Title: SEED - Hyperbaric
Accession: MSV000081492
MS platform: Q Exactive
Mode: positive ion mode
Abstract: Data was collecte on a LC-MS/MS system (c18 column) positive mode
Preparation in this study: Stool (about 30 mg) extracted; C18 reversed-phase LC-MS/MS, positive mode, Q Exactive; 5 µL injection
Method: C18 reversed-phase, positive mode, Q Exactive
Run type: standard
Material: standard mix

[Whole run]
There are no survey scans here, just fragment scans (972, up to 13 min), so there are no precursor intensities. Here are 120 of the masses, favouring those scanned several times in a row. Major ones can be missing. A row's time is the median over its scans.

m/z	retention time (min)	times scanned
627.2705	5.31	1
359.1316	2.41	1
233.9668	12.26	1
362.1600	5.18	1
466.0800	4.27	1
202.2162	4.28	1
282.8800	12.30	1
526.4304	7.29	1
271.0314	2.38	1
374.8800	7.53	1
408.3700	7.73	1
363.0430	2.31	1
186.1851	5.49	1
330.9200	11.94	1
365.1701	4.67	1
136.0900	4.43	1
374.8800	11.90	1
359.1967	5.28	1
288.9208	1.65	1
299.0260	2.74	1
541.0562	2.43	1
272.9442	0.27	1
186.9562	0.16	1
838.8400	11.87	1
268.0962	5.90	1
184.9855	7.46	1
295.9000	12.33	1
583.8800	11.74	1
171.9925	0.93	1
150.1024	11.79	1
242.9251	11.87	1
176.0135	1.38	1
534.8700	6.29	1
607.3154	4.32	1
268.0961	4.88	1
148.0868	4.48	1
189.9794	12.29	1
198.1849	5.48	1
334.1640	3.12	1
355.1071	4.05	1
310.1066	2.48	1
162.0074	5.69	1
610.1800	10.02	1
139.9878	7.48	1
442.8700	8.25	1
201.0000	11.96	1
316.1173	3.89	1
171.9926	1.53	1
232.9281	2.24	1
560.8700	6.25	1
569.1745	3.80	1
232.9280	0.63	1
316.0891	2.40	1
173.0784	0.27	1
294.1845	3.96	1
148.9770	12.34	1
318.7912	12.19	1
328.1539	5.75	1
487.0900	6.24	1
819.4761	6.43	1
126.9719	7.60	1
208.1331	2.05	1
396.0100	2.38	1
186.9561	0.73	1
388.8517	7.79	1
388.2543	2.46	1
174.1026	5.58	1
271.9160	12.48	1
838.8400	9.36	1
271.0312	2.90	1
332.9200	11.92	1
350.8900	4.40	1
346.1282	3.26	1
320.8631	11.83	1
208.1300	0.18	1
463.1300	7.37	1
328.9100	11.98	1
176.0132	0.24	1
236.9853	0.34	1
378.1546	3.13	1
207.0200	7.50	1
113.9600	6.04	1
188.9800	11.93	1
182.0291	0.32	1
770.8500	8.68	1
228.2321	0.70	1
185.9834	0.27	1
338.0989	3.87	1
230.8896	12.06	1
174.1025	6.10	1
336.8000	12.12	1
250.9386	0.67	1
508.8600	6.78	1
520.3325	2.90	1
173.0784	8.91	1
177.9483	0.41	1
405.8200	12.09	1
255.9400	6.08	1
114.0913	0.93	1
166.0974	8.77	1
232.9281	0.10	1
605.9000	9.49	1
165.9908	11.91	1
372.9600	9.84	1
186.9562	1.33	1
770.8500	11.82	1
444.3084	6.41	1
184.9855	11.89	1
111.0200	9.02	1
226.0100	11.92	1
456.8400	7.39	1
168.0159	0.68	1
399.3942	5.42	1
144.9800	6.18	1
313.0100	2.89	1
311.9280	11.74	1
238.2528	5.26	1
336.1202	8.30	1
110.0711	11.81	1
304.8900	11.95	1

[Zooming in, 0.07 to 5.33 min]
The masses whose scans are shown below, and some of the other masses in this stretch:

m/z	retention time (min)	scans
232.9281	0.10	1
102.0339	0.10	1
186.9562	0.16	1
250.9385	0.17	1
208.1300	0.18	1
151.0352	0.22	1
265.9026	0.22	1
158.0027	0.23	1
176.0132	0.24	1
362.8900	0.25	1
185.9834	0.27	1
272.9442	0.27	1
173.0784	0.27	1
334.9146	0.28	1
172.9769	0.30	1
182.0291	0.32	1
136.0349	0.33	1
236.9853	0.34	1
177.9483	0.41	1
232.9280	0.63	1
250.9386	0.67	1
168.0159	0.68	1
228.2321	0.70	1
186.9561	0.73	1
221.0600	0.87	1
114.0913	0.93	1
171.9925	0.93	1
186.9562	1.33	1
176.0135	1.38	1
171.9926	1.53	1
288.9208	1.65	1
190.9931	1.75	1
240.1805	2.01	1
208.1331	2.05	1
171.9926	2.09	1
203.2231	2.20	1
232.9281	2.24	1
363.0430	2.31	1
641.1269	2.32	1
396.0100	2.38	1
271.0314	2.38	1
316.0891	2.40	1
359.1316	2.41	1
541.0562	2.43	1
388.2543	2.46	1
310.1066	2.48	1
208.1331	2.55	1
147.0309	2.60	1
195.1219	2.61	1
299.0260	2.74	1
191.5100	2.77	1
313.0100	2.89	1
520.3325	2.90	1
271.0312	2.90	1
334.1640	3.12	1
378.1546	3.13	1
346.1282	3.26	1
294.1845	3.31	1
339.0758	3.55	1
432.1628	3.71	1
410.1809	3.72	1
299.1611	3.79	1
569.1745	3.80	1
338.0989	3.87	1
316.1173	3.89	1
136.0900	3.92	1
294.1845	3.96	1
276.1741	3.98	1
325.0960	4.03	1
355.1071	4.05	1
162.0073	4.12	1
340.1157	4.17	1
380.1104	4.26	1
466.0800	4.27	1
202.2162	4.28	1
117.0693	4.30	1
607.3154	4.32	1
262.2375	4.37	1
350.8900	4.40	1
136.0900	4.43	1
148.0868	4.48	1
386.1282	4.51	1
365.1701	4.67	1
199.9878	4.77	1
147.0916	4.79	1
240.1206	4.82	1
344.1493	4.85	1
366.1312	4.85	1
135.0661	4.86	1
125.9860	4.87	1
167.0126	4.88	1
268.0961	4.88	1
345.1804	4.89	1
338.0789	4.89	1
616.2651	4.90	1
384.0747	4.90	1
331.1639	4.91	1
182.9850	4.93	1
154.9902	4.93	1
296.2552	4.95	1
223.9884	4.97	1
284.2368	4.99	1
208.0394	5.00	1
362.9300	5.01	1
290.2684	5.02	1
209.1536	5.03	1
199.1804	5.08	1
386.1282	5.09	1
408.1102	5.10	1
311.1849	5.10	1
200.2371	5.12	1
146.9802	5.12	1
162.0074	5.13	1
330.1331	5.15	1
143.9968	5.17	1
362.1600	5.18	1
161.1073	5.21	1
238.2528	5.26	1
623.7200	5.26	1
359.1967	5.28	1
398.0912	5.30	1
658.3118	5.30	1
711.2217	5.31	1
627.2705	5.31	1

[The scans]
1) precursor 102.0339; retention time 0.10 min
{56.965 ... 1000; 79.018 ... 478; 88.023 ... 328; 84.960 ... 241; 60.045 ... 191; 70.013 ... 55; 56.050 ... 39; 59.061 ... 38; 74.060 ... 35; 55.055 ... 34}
Not annotated.

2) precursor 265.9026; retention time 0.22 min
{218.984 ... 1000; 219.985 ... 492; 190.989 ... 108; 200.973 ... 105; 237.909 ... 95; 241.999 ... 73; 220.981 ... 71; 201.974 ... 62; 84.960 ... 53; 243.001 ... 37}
Reads as inorganic or metal-containing ion.

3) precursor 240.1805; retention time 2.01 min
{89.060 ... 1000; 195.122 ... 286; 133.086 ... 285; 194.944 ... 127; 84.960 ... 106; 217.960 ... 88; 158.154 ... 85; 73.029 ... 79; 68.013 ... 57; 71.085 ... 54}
Tentatively 3,6,9,12-Tetraoxatetradecan-1-ol, CCOCCOCCOCCOCCO or a related isomer (C10H22O5, [M+NH4]+).
Ranked candidates for C10H22O5 [M+NH4]+:
3,6,9,12-Tetraoxatetradecan-1-ol, CCOCCOCCOCCOCCO 42%
none of these 58%
Annotated peaks:
71.085 C5H11+
73.029 C3H5O2+
89.060 C4H9O2+
158.154 C9H20NO+
195.122 C8H19O5+ (C2H7N lost)

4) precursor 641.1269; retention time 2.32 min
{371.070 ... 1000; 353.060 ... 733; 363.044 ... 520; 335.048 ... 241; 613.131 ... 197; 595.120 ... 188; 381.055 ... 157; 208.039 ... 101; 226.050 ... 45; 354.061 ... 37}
Neutral losses: CO to 613.131, CH2O2 to 595.120. Candidate ion formulas, none certain: C29H25N2O15+ 0.10.

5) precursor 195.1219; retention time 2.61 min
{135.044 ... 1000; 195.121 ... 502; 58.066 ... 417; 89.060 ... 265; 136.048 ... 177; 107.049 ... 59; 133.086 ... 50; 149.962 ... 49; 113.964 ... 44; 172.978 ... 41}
C11H16NO2+; most likely C11H16NO2 as [M]+. No structure assigned. What was isolated is the M+1 isotope of that ion.

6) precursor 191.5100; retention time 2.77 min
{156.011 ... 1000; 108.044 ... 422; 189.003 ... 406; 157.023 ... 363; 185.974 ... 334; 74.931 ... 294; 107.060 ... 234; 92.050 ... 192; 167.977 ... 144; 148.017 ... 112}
No confident match or formula.

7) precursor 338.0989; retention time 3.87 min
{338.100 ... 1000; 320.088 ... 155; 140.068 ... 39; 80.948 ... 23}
C17H17NNaO5+; most likely C17H17NO5 as [M+Na]+. No structure assigned. This ion alone may not settle the call.
Annotated peaks:
140.068 C5H11NNaO2+ (C12H6O3 lost)
320.088 C17H15NNaO4+ (H2O lost)
338.100 C17H17NNaO5+ (precursor)

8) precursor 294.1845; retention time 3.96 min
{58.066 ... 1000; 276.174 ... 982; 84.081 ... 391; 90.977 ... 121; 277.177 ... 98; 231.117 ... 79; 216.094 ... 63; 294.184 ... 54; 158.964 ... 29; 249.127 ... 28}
Tentatively E-10-Hydroxyamitriptyline, CN(C)CCC=C1c2ccccc2CC(O)c2ccccc21 (C20H23NO, [M+H]+). Class: Dibenzocycloheptenes.
Ranked candidates for C20H23NO [M+H]+:
E-10-Hydroxyamitriptyline, CN(C)CCC=C1c2ccccc2CC(O)c2ccccc21 70%
CN(C)CCCC1(O)c2ccccc2C=Cc2ccccc21 7%
none of these 23%
Annotated peaks:
58.066 C3H8N+
84.081 C5H10N+
231.117 C18H15+
276.174 C20H22N+ (H2O lost)
294.184 C20H24NO+ (precursor)

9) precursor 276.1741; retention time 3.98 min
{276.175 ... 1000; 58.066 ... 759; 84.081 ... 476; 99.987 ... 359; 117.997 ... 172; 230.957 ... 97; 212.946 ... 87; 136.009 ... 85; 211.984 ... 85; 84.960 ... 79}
Appears at about the same time as scan 8, and the two masses fit one molecule, C20H23NO, as [M+H]+ there and [M+H-H2O]+ here. So this ion is probably C20H22N+.
Ranked candidates for C20H21N [M+H]+:
cyclobenzaprine, CN(C)CCC=C1c2ccccc2C=Cc2ccccc21 44%
none of these 56%
Annotated peaks:
58.066 C3H8N+
84.081 C5H10N+ (C15H12 lost)
276.175 C20H22N+ (precursor)

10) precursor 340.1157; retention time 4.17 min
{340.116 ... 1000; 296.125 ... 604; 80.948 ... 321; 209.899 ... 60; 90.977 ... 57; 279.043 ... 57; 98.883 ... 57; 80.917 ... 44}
Ion formula probably C17H19NNaO5+. This ion alone may not settle the call.
Annotated peaks:
296.125 C16H19NNaO3+ (CO2 lost)
340.116 C17H19NNaO5+ (precursor)

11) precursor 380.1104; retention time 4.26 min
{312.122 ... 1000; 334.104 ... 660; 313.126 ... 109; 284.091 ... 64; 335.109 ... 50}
C19H19NNaO6+; most likely C19H19NO6 as [M+Na]+. No structure assigned. This ion alone may not settle the call.
Annotated peaks:
334.104 C18H17NNaO4+ (CH2O2 lost)

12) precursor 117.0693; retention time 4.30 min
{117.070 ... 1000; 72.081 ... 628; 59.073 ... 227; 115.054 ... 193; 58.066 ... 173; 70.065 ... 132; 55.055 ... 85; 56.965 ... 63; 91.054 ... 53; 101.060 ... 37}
No annotation.

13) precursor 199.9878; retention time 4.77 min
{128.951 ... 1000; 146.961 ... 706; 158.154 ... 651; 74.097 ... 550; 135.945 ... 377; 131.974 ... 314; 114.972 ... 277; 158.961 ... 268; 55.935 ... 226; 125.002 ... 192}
Reads as inorganic or metal-containing ion.

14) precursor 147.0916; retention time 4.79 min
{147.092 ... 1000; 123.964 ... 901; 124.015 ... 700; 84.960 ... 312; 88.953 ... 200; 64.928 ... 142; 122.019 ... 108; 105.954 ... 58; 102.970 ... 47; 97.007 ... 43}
Ion formula probably C9H11N2+. The call may need more than this one scan. Some main peaks are unassigned, so the spectrum may be mixed.

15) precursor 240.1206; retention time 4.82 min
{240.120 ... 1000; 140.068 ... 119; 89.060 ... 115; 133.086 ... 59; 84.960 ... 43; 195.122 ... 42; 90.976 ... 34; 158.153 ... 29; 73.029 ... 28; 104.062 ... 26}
C10H19NNaO4+; most likely C10H19NO4 as [M+Na]+. No structure assigned.
Ranked candidates for C10H19NO4 [M+Na]+:
Di-tert-butyl-iminodicarboxylate, CC(C)(C)OC(=O)NC(=O)OC(C)(C)C 12%
none of these 88%
Annotated peaks:
73.029 C3H5O2+ (C7H14NNaO2 lost)
89.060 C4H9O2+ (C6H10NNaO2 lost)
104.062 C8H8+•
133.086 C6H13O3+ (C4H6NNaO lost)
140.068 C5H11NNaO2+ (C5H8O2 lost)
240.120 C10H19NNaO4+ (precursor)

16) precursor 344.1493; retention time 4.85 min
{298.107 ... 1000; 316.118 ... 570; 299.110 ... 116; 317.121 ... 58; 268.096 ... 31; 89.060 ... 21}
C19H22NO5+; most likely C19H21NO5 as [M+H]+. No structure assigned.
Annotated peaks:
298.107 C17H16NO4+ (C2H6O lost)
316.118 C17H18NO5+ (C2H4 lost)

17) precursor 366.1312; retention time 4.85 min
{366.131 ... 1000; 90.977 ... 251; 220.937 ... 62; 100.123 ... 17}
Appears at about the same time as scan 16, and together they fit one molecule, C19H21NO5, as [M+H]+ there and [M+Na]+ here. So this ion is probably C19H21NNaO5+.

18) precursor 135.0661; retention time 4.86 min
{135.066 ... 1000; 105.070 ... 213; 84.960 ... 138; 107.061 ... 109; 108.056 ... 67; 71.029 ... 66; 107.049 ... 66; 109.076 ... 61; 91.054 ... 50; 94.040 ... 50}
Ion formula probably C6H7N4+.

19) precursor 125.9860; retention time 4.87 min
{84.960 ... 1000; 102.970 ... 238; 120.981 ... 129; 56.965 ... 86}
Reads as calcium adduct ion (CaC3H4NO2+).

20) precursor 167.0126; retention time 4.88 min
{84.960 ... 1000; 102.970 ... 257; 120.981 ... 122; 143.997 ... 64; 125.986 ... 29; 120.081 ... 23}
Reads as inorganic or metal-containing ion.

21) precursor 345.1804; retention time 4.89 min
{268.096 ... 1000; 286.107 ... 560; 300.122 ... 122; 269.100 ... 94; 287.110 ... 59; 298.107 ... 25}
Ion formula probably C19H25N2O4+.
Ranked candidates for C19H21NO4 [M+NH4]+:
CCCOC(=O)c1cccc(N2C(=O)C3C4CCC(C4)C3C2=O)c1 12%
CC(C)OC(=O)c1cccc(N2C(=O)C3C4CCC(C4)C3C2=O)c1 8%
CC(C)OC(=O)c1cc2cc3c4c(c2oc1=O)CCCN4CCC3 4%
none of these 76%
Annotated peaks:
268.096 C16H14NO3+
286.107 C16H16NO4+ (C3H9N lost)
300.122 C17H18NO4+ (C2H7N lost)

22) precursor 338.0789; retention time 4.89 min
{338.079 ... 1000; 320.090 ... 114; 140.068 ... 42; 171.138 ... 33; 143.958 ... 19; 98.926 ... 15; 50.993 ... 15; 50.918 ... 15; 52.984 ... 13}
Ion formula C17H17KNO4+; adduct and structure open. This ion alone may not settle the call.

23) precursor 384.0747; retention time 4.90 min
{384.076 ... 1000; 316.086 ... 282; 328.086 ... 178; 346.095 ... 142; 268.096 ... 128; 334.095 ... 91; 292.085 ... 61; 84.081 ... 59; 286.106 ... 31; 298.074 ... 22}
Not annotated.

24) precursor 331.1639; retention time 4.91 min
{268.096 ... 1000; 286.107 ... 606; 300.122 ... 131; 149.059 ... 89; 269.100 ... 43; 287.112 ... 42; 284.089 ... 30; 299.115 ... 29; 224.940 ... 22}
[M+NH4]+ of C18H19NO4, probably Coumarin 314, CCOC(=O)c1cc2cc3c4c(c2oc1=O)CCCN4CCC3.
Ranked candidates for C18H19NO4 [M+NH4]+:
Coumarin 314, CCOC(=O)c1cc2cc3c4c(c2oc1=O)CCCN4CCC3 86%
none of these 14%
Annotated peaks:
149.059 C9H9O2+ (C9H14N2O2 lost)
268.096 C16H14NO3+
286.107 C16H16NO4+ (C2H7N lost)
300.122 C17H18NO4+ (CH5N lost)

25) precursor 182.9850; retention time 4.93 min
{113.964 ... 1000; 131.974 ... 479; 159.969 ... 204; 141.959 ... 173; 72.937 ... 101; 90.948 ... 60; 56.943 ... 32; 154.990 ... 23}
Reads as inorganic or metal-containing ion.

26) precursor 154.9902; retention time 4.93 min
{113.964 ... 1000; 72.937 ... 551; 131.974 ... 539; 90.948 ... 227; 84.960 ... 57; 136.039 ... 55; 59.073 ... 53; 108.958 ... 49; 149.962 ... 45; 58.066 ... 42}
Reads as inorganic or metal-containing ion.

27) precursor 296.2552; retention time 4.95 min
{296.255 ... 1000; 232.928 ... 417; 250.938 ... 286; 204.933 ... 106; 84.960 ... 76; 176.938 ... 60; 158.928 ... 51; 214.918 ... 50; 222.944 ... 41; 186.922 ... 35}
Reads as inorganic or metal-containing ion.

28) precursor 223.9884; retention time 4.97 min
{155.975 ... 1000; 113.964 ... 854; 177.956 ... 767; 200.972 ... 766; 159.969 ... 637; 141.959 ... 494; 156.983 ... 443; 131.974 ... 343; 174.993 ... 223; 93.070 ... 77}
Reads as inorganic or metal-containing ion.

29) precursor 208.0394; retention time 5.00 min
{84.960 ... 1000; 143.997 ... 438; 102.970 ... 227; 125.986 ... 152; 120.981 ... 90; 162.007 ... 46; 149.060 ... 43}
Reads as calcium adduct ion (CaC7H10N3O2+).

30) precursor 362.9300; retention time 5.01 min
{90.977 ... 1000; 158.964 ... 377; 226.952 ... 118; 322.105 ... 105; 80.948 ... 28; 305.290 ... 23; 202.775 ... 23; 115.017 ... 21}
Reads as salt cluster ion.

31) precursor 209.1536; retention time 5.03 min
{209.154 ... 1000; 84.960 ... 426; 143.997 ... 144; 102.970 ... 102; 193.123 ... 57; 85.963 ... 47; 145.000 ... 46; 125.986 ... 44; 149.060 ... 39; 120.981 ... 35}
Ion formula probably C13H21O2+. The call may need more than this one scan.

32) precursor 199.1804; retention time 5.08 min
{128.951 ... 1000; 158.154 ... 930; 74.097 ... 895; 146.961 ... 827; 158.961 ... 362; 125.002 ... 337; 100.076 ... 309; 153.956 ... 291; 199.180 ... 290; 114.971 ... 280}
Ion formula probably C11H23N2O+. Some main peaks are unassigned, so the spectrum may be mixed.

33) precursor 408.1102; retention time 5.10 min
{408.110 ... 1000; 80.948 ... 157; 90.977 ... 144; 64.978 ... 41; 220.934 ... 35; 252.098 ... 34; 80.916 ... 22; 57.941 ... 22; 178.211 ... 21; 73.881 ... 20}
Ion formula C18H19N5NaO3S+; adduct and structure open. This ion alone may not settle the call.

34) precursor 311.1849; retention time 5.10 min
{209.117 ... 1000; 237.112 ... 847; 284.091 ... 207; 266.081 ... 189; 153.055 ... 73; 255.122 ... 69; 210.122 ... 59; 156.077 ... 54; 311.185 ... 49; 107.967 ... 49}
C17H27O5+; most likely C17H26O5 as [M+H]+. No structure assigned. A better scan would help confirm this.
Annotated peaks:
153.055 C8H9O3+ (C9H18O2 lost)
209.117 C12H17O3+ (C5H10O2 lost)
237.112 C13H17O4+ (C4H10O lost)
255.122 C13H19O5+ (C4H8 lost)
311.185 C17H27O5+ (precursor)

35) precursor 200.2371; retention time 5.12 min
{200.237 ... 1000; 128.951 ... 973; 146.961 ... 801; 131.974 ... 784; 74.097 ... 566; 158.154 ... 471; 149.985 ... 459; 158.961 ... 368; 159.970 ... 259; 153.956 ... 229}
Ion formula probably C13H30N+. Some main peaks are unassigned, so the spectrum may be mixed.

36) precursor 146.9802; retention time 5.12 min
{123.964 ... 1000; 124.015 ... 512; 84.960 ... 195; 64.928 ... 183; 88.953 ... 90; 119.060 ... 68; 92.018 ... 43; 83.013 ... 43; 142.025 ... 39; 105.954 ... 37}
Reads as inorganic or metal-containing ion. A better scan would help confirm this.

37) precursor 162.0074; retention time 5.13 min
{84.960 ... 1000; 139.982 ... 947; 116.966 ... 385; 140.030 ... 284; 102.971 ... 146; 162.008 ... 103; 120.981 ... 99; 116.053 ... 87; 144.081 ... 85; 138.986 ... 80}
Reads as inorganic or metal-containing ion.

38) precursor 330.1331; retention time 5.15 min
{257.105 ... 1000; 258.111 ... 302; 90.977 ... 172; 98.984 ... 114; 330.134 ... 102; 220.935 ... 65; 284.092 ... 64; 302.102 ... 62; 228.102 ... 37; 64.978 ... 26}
Ion formula probably C18H20NO5+.
Annotated peaks:
257.105 C15H15NO3+•
258.111 C15H16NO3+ (C3H4O2 lost)
284.092 C16H14NO4+ (C2H6O lost)
302.102 C16H16NO5+ (C2H4 lost)
330.134 C18H20NO5+ (precursor)

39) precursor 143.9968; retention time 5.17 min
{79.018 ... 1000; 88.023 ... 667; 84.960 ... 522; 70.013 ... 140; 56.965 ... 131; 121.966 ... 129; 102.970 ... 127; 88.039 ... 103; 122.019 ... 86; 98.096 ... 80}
No confident match or formula.

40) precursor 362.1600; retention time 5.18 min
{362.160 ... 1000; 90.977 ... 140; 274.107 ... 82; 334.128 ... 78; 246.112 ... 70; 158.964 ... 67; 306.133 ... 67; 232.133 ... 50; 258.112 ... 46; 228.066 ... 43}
Ion formula probably C19H24NO6+.
Annotated peaks:
228.066 C13H10NO3+ (C6H14O3 lost)
232.133 C14H18NO2+ (C5H6O4 lost)
246.112 C14H16NO3+ (C5H8O3 lost)
258.112 C15H16NO3+ (C4H8O3 lost)
274.107 C15H16NO4+ (C4H8O2 lost)
306.133 C16H20NO5+ (C3H4O lost)
334.128 C17H20NO6+ (C2H4 lost)
362.160 C19H24NO6+ (precursor)

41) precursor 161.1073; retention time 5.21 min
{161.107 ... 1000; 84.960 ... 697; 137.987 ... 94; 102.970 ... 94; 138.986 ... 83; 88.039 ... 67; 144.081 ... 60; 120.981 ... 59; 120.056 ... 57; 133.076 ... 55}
Ion formula probably C10H13N2+. The call may need more than this one scan.

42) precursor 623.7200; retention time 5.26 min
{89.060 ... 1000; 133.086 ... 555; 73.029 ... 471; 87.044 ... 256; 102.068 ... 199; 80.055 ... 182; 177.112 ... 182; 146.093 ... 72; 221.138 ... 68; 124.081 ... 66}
Unassigned.

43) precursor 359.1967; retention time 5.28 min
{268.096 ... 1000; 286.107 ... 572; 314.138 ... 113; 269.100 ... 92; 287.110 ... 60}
Ion formula probably C20H27N2O4+. Some main peaks are unassigned, so the spectrum may be mixed.

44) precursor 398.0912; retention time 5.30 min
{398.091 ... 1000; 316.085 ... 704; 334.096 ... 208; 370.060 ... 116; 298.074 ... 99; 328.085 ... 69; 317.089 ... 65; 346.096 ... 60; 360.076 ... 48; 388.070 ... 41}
Neutral losses: C2H4 to 370.060. Candidate ion formulas, none certain: C17H20NO8S+ 0.37.

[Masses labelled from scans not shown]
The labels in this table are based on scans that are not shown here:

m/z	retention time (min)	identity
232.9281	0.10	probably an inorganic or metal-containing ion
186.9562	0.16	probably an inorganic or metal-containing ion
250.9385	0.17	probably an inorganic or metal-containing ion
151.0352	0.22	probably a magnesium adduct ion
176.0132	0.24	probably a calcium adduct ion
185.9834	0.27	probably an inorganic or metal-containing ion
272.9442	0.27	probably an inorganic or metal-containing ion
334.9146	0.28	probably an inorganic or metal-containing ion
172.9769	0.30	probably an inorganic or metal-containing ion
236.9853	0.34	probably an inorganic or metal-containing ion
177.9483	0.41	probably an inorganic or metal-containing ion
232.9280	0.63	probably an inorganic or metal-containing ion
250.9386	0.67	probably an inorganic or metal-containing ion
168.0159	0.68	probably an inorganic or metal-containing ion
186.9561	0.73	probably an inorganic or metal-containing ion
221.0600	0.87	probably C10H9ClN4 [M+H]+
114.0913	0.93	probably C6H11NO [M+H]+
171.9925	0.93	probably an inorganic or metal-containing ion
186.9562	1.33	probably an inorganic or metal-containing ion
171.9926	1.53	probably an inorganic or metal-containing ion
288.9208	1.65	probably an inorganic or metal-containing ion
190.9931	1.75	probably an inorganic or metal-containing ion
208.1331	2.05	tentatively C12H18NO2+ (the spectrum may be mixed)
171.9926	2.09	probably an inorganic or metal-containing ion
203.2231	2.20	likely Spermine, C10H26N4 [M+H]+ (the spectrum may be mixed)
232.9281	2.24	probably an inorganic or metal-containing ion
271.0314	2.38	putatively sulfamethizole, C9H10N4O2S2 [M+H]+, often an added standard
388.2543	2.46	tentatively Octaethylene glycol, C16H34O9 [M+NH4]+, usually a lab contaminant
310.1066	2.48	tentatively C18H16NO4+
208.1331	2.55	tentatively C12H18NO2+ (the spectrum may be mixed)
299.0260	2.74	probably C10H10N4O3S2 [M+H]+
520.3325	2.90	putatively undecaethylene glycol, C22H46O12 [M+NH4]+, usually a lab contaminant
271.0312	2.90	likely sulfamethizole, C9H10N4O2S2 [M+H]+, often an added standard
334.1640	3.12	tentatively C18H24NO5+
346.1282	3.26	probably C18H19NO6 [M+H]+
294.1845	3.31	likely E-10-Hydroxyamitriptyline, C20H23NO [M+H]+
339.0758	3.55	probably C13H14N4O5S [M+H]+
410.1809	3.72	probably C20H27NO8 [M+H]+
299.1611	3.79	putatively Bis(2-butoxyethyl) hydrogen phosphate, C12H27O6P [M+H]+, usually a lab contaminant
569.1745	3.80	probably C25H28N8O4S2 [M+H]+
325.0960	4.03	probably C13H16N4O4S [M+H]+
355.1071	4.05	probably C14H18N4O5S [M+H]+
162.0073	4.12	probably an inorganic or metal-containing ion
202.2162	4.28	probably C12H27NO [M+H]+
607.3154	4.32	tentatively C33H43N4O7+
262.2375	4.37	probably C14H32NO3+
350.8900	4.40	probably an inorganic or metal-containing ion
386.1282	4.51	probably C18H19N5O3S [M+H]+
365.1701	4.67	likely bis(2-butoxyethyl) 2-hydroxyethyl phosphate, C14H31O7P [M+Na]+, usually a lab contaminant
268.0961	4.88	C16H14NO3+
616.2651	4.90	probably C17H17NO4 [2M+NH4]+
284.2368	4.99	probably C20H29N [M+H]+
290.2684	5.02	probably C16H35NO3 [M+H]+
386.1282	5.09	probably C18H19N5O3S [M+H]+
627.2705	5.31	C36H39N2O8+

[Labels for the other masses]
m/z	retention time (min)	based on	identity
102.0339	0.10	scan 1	unknown
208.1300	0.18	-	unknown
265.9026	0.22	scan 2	probably an inorganic or metal-containing ion
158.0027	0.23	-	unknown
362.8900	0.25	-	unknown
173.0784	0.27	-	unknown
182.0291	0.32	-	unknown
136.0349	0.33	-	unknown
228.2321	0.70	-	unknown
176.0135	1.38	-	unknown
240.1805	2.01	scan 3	tentatively 3,6,9,12-Tetraoxatetradecan-1-ol or an isomer, C10H22O5 [M+NH4]+, usually a lab contaminant
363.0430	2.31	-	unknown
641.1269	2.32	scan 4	unknown
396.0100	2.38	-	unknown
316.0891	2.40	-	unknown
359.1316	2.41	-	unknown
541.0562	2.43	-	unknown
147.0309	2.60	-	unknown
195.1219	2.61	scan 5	perhaps an isotope peak of C11H16NO2+
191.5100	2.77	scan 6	unknown
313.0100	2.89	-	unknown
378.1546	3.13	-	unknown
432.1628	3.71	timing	probably [M+Na]+ of the molecule that gives 410.1809 (C20H27NO8)
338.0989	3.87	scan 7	probably C17H17NO5 [M+Na]+
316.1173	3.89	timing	probably [M+H]+ of the molecule that gives 338.0989 (C17H17NO5)
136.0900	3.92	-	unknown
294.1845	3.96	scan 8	tentatively E-10-Hydroxyamitriptyline, C20H23NO [M+H]+
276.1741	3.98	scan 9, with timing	probably [M+H-H2O]+ of the molecule that gives 294.1845 (tentatively E-10-Hydroxyamitriptyline)
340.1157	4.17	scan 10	tentatively C17H19NNaO5+
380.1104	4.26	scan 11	probably C19H19NO6 [M+Na]+
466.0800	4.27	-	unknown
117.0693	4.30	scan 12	unknown
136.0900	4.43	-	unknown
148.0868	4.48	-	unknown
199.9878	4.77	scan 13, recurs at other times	probably an inorganic or metal-containing ion (perhaps background, or a peak's tail)
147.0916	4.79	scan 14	tentatively C9H11N2+ (the spectrum may be mixed)
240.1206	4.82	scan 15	probably C10H19NO4 [M+Na]+
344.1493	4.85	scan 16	probably C19H21NO5 [M+H]+
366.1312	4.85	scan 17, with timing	probably [M+Na]+ of the molecule that gives 344.1493 (C19H21NO5)
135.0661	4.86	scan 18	tentatively C6H7N4+
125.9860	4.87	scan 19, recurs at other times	probably a calcium adduct ion (perhaps background, or a peak's tail)
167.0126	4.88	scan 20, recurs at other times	probably an inorganic or metal-containing ion (perhaps background, or a peak's tail)
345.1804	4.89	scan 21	tentatively C19H25N2O4+
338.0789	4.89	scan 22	probably C17H17KNO4+
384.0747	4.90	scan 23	unknown
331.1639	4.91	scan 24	likely Coumarin 314, C18H19NO4 [M+NH4]+, usually a lab contaminant
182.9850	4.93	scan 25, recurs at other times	probably an inorganic or metal-containing ion (perhaps background, or a peak's tail)
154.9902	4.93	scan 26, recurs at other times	probably an inorganic or metal-containing ion (perhaps background, or a peak's tail)
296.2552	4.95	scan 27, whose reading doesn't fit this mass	unknown
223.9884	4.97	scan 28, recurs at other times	probably an inorganic or metal-containing ion (perhaps background, or a peak's tail)
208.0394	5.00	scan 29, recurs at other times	probably a calcium adduct ion (perhaps background, or a peak's tail)
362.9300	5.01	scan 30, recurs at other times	probably a salt cluster ion (perhaps background, or a peak's tail)
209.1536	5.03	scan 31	tentatively C13H21O2+
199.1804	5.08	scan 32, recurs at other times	tentatively C11H23N2O+ (the spectrum may be mixed) (perhaps background, or a peak's tail)
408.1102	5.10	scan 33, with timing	probably [M+Na]+ of the molecule that gives 386.1282 (C18H19N5O3S)
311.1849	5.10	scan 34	probably C17H26O5 [M+H]+
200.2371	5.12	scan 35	tentatively C13H30N+ (the spectrum may be mixed)
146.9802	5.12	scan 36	probably an inorganic or metal-containing ion
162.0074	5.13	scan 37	probably an inorganic or metal-containing ion
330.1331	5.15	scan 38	tentatively C18H20NO5+
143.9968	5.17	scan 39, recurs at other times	unknown (perhaps background, or a peak's tail)
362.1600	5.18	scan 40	tentatively C19H24NO6+
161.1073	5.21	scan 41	tentatively C10H13N2+
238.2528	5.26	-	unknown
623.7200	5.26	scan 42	unknown
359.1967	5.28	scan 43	tentatively C20H27N2O4+ (the spectrum may be mixed)
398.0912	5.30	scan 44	unknown
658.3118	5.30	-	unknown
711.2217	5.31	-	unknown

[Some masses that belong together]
- At 3.72 min, 2 masses probably come from one molecule, C20H27NO8: 410.1809 [M+H]+ and 432.1628 [M+Na]+.
- At 3.87 min, 2 masses probably come from one molecule, C17H17NO5: 338.0989 [M+Na]+ and 316.1173 [M+H]+.
- At 3.96 min, 2 masses probably come from one molecule, tentatively E-10-Hydroxyamitriptyline (C20H23NO): 294.1845 [M+H]+ and 276.1741 [M+H-H2O]+.
- At 4.85 min, 2 masses probably come from one molecule, C19H21NO5: 344.1493 [M+H]+ and 366.1312 [M+Na]+.
- At 5.09 min, 2 masses probably come from one molecule, C18H19N5O3S: 386.1282 [M+H]+ and 408.1102 [M+Na]+.